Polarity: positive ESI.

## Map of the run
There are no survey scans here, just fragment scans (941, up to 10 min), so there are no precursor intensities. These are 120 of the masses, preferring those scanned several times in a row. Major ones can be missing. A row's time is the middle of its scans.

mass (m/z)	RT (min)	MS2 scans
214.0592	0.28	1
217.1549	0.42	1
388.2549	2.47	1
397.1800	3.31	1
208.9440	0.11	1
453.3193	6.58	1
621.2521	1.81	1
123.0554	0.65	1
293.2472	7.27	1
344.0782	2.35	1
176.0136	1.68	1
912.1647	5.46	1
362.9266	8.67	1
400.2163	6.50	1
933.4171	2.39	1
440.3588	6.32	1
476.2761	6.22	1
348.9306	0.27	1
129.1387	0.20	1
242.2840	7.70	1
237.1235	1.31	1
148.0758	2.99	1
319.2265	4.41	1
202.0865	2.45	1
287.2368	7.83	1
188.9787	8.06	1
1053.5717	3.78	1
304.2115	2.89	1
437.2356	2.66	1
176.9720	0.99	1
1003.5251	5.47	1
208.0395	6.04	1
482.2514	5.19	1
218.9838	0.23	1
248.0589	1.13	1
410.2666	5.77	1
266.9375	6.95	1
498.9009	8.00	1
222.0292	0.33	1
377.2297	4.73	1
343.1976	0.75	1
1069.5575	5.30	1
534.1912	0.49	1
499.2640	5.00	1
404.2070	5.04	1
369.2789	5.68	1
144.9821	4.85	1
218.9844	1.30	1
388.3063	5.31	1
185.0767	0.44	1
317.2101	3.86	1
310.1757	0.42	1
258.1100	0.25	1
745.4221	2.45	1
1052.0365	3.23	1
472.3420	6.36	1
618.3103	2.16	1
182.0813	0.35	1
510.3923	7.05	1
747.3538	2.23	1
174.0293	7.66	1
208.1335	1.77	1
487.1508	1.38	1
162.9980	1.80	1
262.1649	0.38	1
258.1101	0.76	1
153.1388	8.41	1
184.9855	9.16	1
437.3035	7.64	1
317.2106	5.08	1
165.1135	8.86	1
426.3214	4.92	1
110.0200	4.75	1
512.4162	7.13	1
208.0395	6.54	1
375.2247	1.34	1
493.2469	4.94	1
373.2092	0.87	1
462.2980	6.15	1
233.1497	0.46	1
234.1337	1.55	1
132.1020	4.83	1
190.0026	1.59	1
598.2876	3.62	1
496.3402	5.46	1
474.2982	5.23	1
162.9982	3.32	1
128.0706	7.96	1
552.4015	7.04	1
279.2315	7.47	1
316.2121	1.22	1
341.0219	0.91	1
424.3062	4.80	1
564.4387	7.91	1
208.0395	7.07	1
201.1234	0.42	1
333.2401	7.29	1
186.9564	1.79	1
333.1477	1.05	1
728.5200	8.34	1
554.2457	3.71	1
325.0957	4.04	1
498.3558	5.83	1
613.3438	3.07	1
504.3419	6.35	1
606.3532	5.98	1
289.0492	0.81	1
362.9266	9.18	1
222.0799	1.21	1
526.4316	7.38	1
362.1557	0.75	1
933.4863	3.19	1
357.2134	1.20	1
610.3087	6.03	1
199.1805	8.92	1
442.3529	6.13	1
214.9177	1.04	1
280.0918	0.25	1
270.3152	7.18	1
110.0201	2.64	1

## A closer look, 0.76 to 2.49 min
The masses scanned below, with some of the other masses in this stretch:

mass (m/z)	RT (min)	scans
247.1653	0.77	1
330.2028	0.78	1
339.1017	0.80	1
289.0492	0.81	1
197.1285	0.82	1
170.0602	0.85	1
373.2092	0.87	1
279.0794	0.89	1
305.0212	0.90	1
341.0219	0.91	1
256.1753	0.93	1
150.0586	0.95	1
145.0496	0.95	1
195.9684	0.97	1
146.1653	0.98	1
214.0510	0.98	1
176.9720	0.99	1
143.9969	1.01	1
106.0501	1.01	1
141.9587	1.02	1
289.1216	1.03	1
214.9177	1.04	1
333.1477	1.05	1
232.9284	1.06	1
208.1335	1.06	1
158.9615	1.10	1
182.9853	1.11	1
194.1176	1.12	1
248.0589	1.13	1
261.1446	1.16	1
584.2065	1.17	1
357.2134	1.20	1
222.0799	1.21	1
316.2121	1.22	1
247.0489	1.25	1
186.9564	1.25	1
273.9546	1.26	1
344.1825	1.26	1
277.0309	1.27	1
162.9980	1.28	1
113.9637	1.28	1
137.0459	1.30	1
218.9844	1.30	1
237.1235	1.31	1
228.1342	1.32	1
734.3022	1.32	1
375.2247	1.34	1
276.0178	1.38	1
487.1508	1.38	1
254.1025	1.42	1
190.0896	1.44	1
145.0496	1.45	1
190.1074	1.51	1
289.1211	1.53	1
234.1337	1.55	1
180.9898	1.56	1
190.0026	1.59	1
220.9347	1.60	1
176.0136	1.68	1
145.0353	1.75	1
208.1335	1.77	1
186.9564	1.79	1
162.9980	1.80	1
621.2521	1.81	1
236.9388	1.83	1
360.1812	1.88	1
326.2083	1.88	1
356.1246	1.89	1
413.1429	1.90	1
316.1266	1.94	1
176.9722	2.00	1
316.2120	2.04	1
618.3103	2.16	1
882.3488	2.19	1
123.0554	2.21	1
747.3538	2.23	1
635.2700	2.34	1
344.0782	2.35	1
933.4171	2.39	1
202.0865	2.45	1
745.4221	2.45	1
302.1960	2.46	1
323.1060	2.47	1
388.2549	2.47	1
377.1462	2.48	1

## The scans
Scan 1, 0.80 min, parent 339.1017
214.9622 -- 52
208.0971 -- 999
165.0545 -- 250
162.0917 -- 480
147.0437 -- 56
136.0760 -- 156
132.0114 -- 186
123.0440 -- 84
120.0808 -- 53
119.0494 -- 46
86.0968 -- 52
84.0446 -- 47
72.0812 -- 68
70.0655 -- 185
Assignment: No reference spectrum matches. Ranked ion formulas (unconfirmed): C15H19N2O5S+ 0.16. Low-mass fragments fit 136.0760 C8H10NO+, 123.0440 C7H7O2+, 120.0808 C8H10N+, 86.0968 C5H12N+, 72.0812 C4H10N+, 70.0655 C4H8N+. Possible markers: 136.0760 (tyrosine immonium), 70.0655 (proline immonium).

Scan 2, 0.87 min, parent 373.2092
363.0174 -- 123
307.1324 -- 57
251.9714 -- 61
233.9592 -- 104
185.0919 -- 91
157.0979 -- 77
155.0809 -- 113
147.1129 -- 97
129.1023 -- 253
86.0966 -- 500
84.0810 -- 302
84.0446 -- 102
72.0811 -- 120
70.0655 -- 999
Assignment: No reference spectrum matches. No formula scored well. Low-mass fragments fit 157.0979 C7H13N2O2+, 147.1129 C6H15N2O2+, 129.1023 C6H13N2O+, 86.0966 C5H12N+, 84.0810 C5H10N+, 84.0446 C4H6NO+, 72.0811 C4H10N+, 70.0655 C4H8N+. Possible markers: 86.0966 (leucine or isoleucine immonium), 84.0810 (lysine or pipecolate immonium), 70.0655 (proline immonium).

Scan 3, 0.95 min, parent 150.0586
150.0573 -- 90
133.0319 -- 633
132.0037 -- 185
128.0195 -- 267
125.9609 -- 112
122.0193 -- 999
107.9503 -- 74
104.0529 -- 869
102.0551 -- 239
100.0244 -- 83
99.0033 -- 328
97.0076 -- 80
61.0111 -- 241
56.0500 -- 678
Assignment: [M+H]+ of C5H11NO2S; best candidate, uncertain: Methionine, CSCCC(N)C(=O)O. Likely class: Carboxylic acids and derivatives.
Peak formulas, by exact mass: 56.0500 = C3H6N+ (C2H6O2S lost) | 61.0111 = C2H5S+ (C3H7NO2 lost) | 102.0551 = C4H8NO2+ (CH4S lost) | 104.0529 = C4H10NS+ (CH2O2 lost) | 133.0319 = C5H9O2S+ (NH3 lost) | 150.0573 = precursor
Candidates for C5H11NO2S [M+H]+, with the chance of each: Methionine, CSCCC(N)C(=O)O (62%) | none of these (38%)

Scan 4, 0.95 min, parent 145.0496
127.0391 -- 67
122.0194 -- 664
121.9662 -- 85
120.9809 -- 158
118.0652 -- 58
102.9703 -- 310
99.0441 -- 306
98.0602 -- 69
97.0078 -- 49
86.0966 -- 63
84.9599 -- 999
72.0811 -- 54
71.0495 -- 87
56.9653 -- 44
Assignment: Ion formula probably C6H9O4+. Much of the strong signal is not assigned to this ion.

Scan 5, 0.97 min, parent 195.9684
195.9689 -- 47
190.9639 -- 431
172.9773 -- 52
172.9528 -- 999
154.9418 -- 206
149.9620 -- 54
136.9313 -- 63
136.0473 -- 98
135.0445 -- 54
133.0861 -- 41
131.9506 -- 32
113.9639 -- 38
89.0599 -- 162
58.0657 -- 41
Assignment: Reads as inorganic or metal-containing ion.

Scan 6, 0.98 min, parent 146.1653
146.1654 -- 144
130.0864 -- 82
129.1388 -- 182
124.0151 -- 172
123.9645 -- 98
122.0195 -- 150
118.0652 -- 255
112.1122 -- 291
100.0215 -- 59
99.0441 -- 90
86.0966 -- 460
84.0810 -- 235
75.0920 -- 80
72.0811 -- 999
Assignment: [M+H]+ of C7H19N3; best candidate, uncertain: spermidine, NCCCCNCCCN. Likely class: Organonitrogen compounds. This scan alone may not settle the call.
Peak formulas, by exact mass: 72.0811 = C4H10N+ (C3H10N2 lost) | 75.0920 = C3H11N2+ (C4H9N lost) | 86.0966 = C5H12N+ (C2H8N2 lost) | 129.1388 = C7H17N2+ (NH3 lost) | 146.1654 = precursor
Candidates for C7H19N3 [M+H]+, with the chance of each: spermidine, NCCCCNCCCN (63%) | none of these (37%)

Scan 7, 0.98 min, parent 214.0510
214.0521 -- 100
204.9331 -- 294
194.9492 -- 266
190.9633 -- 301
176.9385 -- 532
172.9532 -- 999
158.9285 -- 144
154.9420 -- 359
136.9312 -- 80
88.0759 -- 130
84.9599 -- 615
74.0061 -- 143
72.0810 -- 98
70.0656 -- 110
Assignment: Composition C7H13NNaO3S+; not identified further. Another ion of the same compound would help confirm this. Much of the strong signal is not assigned to this ion.

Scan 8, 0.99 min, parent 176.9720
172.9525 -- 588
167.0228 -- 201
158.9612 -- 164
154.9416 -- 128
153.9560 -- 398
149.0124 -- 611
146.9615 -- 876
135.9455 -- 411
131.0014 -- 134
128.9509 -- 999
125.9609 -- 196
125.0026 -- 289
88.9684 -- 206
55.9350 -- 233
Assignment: Reads as inorganic or metal-containing ion.

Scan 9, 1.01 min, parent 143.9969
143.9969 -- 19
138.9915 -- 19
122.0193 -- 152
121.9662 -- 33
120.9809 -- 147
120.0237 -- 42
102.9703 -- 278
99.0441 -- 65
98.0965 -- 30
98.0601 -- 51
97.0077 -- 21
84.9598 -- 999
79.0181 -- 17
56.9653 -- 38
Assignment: Reads as inorganic or metal-containing ion.

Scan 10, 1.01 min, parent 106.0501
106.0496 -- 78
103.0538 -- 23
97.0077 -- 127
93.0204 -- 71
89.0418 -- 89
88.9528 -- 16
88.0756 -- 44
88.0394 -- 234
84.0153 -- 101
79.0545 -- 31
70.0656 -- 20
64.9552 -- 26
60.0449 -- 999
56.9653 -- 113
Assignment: [M+H]+ of C3H7NO3; best candidate, uncertain: SERINE, NC(CO)C(=O)O. Likely class: Carboxylic acids and derivatives.
Peak formulas, by exact mass: 60.0449 = C2H6NO+ (CH2O2 lost) | 88.0394 = C3H6NO2+ (H2O lost) | 106.0496 = precursor
Candidates for C3H7NO3 [M+H]+, with the chance of each: SERINE, NC(CO)C(=O)O (67%) | none of these (33%)

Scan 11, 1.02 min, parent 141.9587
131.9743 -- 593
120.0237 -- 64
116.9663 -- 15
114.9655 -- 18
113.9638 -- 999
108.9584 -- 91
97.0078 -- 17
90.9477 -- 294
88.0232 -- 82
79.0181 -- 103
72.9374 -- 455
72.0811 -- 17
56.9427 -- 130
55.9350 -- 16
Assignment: Reads as inorganic or metal-containing ion.

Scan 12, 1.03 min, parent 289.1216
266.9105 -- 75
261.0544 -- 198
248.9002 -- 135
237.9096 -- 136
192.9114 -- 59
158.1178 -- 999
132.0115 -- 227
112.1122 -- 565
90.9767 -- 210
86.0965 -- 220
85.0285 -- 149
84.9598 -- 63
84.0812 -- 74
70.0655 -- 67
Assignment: Ion formula probably C12H21N2O4S+. Another ion of the same compound would help confirm this.
Peak formulas, by exact mass: 70.0655 = C4H8N+ | 84.0812 = C5H10N+ | 85.0285 = C4H5O2+ | 86.0965 = C5H12N+ | 112.1122 = C7H14N+ | 132.0115 = C4H6NO2S+ | 158.1178 = C8H16NO2+

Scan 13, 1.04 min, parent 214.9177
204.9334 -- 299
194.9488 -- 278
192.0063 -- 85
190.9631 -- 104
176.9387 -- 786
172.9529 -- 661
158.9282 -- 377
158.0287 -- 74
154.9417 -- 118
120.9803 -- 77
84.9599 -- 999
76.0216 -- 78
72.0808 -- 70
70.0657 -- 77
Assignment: Reads as inorganic or metal-containing ion.

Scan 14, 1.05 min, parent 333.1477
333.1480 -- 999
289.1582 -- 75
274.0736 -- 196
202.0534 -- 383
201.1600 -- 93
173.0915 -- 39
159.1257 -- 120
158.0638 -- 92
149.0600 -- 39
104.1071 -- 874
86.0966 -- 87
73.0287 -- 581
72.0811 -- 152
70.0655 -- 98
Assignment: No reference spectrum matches. Ranked ion formulas (unconfirmed): C14H25N2O5S+ 0.46. Losses from the precursor: C3H9N to 274.0736. Low-mass fragments fit 104.1071 C5H14NO+, 86.0966 C5H12N+, 73.0287 C3H5O2+, 72.0811 C4H10N+, 70.0655 C4H8N+. Possible markers: 104.1071 (choline).

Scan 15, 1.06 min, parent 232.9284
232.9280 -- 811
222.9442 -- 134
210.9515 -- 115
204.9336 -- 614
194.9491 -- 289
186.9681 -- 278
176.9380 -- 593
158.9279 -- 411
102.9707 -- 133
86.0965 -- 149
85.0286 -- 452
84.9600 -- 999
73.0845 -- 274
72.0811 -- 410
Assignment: Reads as inorganic or metal-containing ion.

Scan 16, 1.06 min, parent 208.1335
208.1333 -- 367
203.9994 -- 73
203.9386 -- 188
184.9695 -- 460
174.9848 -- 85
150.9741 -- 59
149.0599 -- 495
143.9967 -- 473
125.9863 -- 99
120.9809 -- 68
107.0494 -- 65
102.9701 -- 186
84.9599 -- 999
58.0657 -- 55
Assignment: Ion formula probably C12H18NO2+. Much of the strong signal is not assigned to this ion.

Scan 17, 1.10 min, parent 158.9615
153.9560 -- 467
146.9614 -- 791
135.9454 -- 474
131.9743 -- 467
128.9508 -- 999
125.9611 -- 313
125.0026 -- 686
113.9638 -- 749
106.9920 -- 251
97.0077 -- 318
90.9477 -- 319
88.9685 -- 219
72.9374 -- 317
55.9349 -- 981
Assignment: Reads as salt cluster ion.

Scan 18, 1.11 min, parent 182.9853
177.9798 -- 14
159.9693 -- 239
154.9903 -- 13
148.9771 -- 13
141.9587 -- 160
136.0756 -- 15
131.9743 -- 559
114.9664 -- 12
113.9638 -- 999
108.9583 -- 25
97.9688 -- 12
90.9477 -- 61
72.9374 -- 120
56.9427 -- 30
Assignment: Reads as inorganic or metal-containing ion.

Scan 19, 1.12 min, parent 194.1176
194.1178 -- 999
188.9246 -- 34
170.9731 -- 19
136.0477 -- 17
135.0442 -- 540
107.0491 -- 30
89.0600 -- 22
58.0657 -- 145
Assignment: [M]+ of C11H16NO2; best candidate, uncertain: (4-carboxyphenyl)methyl-trimethylazanium, C[N+](C)(C)Cc1ccc(C(=O)O)cc1.
Peak formulas, by exact mass: 58.0657 = C3H8N+ | 107.0491 = C7H7O+ (C4H9NO lost) | 135.0442 = C8H7O2+ (C3H9N lost) | 194.1178 = precursor
Candidates for C11H16NO2 [M]+, with the chance of each: (4-carboxyphenyl)methyl-trimethylazanium, C[N+](C)(C)Cc1ccc(C(=O)O)cc1 (57%) | (3-carboxyphenyl)methyl-trimethylazanium, C[N+](C)(C)Cc1cccc(C(=O)O)c1 (6%) | none of these (37%)

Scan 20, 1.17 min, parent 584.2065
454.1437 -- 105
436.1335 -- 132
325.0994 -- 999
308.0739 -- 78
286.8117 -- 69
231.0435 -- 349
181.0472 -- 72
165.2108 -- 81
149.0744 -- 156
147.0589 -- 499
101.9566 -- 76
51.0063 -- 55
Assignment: C21H38N5O10S2+; most likely C21H37N5O10S2 as [M+H]+. No structure assigned. Likely class: Carboxylic acids and derivatives.
Peak formulas, by exact mass: 147.0589 = C5H11N2OS+ | 149.0744 = C5H13N2OS+ | 181.0472 = C5H13N2OS2+ | 436.1335 = C15H26N5O6S2+ | 454.1437 = C15H28N5O7S2+
Candidates for C21H37N5O10S2 [M+H]+, with the chance of each: CC(C)(CO)C(O)C(=O)NCCC(=O)NCCSSCC(NC(=O)CCC(N)C(=O)O)C(=O)NCC(=O)O (in silico) (20%) | none of these (80%)

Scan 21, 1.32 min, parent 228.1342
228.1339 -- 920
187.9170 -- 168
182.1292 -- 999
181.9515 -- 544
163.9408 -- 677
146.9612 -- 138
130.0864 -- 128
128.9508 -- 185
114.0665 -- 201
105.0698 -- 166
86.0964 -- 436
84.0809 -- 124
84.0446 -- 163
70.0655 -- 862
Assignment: Ion formula probably C10H18N3O3+. Another ion of the same compound would help confirm this.
Peak formulas, by exact mass: 70.0655 = C4H8N+ | 84.0446 = C4H6NO+ | 84.0809 = C5H10N+ | 86.0964 = C5H12N+ | 105.0698 = C8H9+ | 114.0665 = C4H8N3O+ | 130.0864 = C6H12NO2+ (C4H6N2O lost) | 182.1292 = C9H16N3O+ (CH2O2 lost) | 228.1339 = precursor

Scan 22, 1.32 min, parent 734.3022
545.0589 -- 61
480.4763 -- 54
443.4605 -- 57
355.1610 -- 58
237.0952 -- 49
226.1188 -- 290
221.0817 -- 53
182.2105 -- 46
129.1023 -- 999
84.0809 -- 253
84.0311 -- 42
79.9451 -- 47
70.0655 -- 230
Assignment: C29H48N7O13S+; most likely C29H47N7O13S as [M+H]+. No structure assigned. Likely class: Polypeptides.
Peak formulas, by exact mass: 70.0655 = C4H8N+ | 84.0809 = C5H10N+ | 129.1023 = C6H13N2O+ | 226.1188 = C10H16N3O3+
Candidates for C29H47N7O13S [M+H]+, with the chance of each: CSCCC(NC(=O)C(CC(=O)O)NC(=O)C1CCCN1C(=O)C(CCC(=O)O)NC(=O)C(CCCCN)NC(=O)C(N)CC(=O)O)C(=O)O (in silico) (10%) | CSCCC(NC(=O)C(CC(=O)O)NC(=O)C1CCCN1C(=O)C(CCC(=O)O)NC(=O)C(CC(=O)O)NC(=O)C(N)CCCCN)C(=O)O (in silico) (4%) | none of these (86%)

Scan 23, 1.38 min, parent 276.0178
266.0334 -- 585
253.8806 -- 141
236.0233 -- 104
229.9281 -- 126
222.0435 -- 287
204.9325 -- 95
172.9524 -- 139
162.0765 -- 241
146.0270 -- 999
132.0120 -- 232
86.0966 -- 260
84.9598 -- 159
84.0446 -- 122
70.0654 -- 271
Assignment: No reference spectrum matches. No formula scored well. Low-mass fragments fit 84.0446 C4H6NO+, 70.0654 C4H8N+. Possible markers: 70.0654 (proline immonium).

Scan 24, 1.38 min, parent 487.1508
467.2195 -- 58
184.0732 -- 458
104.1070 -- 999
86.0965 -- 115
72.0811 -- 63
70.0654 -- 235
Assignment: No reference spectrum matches. Ranked ion formulas (unconfirmed): C27H23N2O7+ 0.15. Low-mass fragments fit 104.1070 C5H14NO+, 86.0965 C5H12N+, 72.0811 C4H10N+, 70.0654 C4H8N+. Possible markers: 104.1070 (choline), 70.0654 (proline immonium).

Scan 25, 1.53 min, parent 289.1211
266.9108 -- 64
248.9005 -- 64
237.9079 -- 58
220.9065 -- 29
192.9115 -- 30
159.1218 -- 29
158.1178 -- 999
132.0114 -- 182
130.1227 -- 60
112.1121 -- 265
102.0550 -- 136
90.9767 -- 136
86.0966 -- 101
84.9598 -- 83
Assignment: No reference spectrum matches. Ranked ion formulas (unconfirmed): C12H21N2O4S+ 0.19. Low-mass fragments fit 158.1178 C8H16NO2+, 130.1227 C7H16NO+, 112.1121 C7H14N+, 102.0550 C4H8NO2+, 86.0966 C5H12N+.

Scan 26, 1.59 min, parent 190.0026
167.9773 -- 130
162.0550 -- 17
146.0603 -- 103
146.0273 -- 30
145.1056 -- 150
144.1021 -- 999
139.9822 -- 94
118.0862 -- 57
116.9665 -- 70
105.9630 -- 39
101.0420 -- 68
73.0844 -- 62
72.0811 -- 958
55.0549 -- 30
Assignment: Reads as inorganic or metal-containing ion. This scan alone may not settle the call.

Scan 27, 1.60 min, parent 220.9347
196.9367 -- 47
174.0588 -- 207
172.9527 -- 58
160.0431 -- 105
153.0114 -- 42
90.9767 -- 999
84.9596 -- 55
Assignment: Reads as inorganic or metal-containing ion.

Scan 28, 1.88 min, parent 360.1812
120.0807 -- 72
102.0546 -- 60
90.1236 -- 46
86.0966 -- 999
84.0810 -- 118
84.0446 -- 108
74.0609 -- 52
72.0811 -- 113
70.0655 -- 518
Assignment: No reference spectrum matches. Ranked ion formulas (unconfirmed): C20H26NO5+ 0.90. If C20H26NO5+: fragments: 120.0807 C8H10N+, 102.0546 C4H8NO2+, 86.0966 C5H12N+, 84.0810 C5H10N+, 84.0446 C4H6NO+, 74.0609 C3H8NO+, 72.0811 C4H10N+, 70.0655 C4H8N+.

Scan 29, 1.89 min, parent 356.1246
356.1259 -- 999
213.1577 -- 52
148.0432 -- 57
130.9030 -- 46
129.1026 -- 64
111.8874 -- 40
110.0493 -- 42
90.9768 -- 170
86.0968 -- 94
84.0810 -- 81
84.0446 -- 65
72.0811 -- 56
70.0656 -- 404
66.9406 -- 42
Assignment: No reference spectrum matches. Ranked ion formulas (unconfirmed): C16H20F2N3O2S+ 0.27. Low-mass fragments fit 129.1026 C6H13N2O+, 86.0968 C5H12N+, 84.0810 C5H10N+, 84.0446 C4H6NO+, 72.0811 C4H10N+, 70.0656 C4H8N+. Possible markers: 86.0968 (leucine or isoleucine immonium), 84.0810 (lysine or pipecolate immonium), 84.0446 (glutamate or glutamine fragment).

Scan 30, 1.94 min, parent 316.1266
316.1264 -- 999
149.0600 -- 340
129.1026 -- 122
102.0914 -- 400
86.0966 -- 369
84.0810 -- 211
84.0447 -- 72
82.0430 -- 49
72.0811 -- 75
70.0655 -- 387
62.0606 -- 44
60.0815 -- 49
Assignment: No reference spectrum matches. Ranked ion formulas (unconfirmed): C14H19N3NaO4+ 0.08. Low-mass fragments fit 129.1026 C6H13N2O+, 102.0914 C5H12NO+, 86.0966 C5H12N+, 84.0810 C5H10N+, 84.0447 C4H6NO+, 72.0811 C4H10N+, 70.0655 C4H8N+, 62.0606 C2H8NO+, 60.0815 C3H10N+. Possible markers: 86.0966 (leucine or isoleucine immonium), 84.0810 (lysine or pipecolate immonium), 84.0447 (glutamate or glutamine fragment).

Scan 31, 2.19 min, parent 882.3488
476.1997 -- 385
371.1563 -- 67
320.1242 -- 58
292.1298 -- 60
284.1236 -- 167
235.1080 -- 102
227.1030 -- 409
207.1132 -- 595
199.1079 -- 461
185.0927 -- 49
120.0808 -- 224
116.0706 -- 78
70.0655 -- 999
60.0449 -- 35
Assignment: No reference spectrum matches. No formula scored well. Low-mass fragments fit 120.0808 C8H10N+, 116.0706 C5H10NO2+, 70.0655 C4H8N+. Possible markers: 120.0808 (phenylalanine immonium), 70.0655 (proline immonium).

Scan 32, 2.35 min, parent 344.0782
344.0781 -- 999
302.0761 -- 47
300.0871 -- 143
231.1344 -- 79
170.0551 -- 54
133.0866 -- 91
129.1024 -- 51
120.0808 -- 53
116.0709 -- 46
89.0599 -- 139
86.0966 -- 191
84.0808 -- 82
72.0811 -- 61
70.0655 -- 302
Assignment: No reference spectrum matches. No formula scored well. Low-mass fragments fit 133.0866 C6H13O3+, 129.1024 C6H13N2O+, 120.0808 C8H10N+, 116.0709 C5H10NO2+, 89.0599 C4H9O2+, 86.0966 C5H12N+, 84.0808 C5H10N+, 72.0811 C4H10N+, 70.0655 C4H8N+. Possible markers: 133.0866 (polyethylene glycol unit), 120.0808 (phenylalanine immonium), 89.0599 (polyethylene glycol unit).

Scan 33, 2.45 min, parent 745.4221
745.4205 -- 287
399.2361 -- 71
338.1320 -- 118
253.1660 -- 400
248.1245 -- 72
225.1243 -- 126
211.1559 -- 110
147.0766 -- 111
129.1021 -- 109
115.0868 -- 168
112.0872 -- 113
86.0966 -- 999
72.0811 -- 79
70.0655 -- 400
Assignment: Ion formula probably C31H57N10O11+.
Peak formulas, by exact mass: 70.0655 = C4H8N+ | 72.0811 = C4H10N+ | 86.0966 = C5H12N+ | 112.0872 = C5H10N3+ | 115.0868 = C5H11N2O+ | 129.1021 = C6H13N2O+ | 147.0766 = C5H11N2O3+ | 211.1559 = C10H19N4O+ | 225.1243 = C11H17N2O3+ | 248.1245 = C9H18N3O5+ | 253.1660 = C12H21N4O2+ | 745.4205 = precursor

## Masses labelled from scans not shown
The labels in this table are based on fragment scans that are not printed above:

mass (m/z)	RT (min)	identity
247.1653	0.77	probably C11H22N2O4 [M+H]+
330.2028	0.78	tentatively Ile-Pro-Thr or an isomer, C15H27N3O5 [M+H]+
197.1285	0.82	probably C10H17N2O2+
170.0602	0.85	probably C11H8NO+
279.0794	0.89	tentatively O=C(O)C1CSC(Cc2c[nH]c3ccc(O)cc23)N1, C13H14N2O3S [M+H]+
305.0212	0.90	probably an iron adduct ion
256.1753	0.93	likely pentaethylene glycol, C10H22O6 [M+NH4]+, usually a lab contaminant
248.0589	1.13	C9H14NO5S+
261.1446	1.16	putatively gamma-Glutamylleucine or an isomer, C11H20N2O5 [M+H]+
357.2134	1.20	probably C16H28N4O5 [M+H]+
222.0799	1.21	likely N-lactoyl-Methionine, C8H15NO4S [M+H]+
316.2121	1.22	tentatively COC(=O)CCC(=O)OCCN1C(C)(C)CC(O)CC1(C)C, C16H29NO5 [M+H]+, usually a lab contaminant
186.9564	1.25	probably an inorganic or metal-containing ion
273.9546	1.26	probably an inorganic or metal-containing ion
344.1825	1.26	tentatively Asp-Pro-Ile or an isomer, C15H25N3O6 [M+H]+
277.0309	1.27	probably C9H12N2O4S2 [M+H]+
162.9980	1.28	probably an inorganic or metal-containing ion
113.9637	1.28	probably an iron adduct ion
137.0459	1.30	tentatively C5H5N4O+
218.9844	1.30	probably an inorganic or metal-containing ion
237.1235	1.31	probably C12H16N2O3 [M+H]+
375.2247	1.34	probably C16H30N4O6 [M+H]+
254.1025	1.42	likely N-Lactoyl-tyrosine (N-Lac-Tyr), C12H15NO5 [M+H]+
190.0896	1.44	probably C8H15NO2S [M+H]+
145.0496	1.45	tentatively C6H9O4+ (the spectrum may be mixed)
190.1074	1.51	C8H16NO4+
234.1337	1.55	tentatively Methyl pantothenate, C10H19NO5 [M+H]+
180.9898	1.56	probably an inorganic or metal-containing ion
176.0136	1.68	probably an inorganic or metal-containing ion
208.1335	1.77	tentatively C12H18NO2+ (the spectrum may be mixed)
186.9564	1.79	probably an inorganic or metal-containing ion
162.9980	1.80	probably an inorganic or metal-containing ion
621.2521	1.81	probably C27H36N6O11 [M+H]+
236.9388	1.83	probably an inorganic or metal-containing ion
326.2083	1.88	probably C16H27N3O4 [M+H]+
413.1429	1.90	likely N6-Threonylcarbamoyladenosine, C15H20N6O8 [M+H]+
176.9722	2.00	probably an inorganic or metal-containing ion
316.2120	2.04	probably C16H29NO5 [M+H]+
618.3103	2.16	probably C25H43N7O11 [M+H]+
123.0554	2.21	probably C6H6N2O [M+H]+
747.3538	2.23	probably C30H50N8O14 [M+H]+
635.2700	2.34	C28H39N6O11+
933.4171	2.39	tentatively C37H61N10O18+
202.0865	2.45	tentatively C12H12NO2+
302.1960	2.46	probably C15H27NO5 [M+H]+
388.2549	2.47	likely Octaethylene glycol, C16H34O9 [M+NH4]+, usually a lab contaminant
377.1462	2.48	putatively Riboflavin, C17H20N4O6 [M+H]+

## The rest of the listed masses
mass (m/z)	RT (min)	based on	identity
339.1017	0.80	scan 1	unknown
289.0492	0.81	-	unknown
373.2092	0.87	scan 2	unknown
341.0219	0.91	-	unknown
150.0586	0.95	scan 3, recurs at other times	tentatively Methionine, C5H11NO2S [M+H]+ (perhaps background, or a peak's tail)
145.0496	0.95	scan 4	tentatively C6H9O4+ (the spectrum may be mixed)
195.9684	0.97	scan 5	probably an inorganic or metal-containing ion
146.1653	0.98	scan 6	tentatively spermidine, C7H19N3 [M+H]+
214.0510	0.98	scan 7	probably C7H13NNaO3S+ (the spectrum may be mixed)
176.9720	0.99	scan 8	probably an inorganic or metal-containing ion
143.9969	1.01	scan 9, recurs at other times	probably an inorganic or metal-containing ion (perhaps background, or a peak's tail)
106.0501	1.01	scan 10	tentatively SERINE, C3H7NO3 [M+H]+
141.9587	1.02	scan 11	probably an inorganic or metal-containing ion
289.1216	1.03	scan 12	tentatively C12H21N2O4S+
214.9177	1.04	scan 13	probably an inorganic or metal-containing ion
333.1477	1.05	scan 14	unknown
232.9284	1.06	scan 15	probably an inorganic or metal-containing ion
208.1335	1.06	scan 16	tentatively C12H18NO2+ (the spectrum may be mixed)
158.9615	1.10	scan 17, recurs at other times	probably a salt cluster ion (perhaps background, or a peak's tail)
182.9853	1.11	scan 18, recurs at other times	probably an inorganic or metal-containing ion (perhaps background, or a peak's tail)
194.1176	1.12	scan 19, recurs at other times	tentatively (4-carboxyphenyl)methyl-trimethylazanium, C11H16NO2 [M]+, usually a lab contaminant (perhaps background, or a peak's tail)
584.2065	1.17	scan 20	probably C21H37N5O10S2 [M+H]+
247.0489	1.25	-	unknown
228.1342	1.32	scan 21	tentatively C10H18N3O3+
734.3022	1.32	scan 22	probably C29H47N7O13S [M+H]+
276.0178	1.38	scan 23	unknown
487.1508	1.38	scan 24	unknown
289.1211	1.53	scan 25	unknown
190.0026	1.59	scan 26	probably an inorganic or metal-containing ion
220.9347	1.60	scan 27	probably an inorganic or metal-containing ion
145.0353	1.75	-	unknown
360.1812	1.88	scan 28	unknown
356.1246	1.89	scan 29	unknown
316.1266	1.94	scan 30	unknown
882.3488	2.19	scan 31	unknown
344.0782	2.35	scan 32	unknown
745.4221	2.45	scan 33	tentatively C31H57N10O11+
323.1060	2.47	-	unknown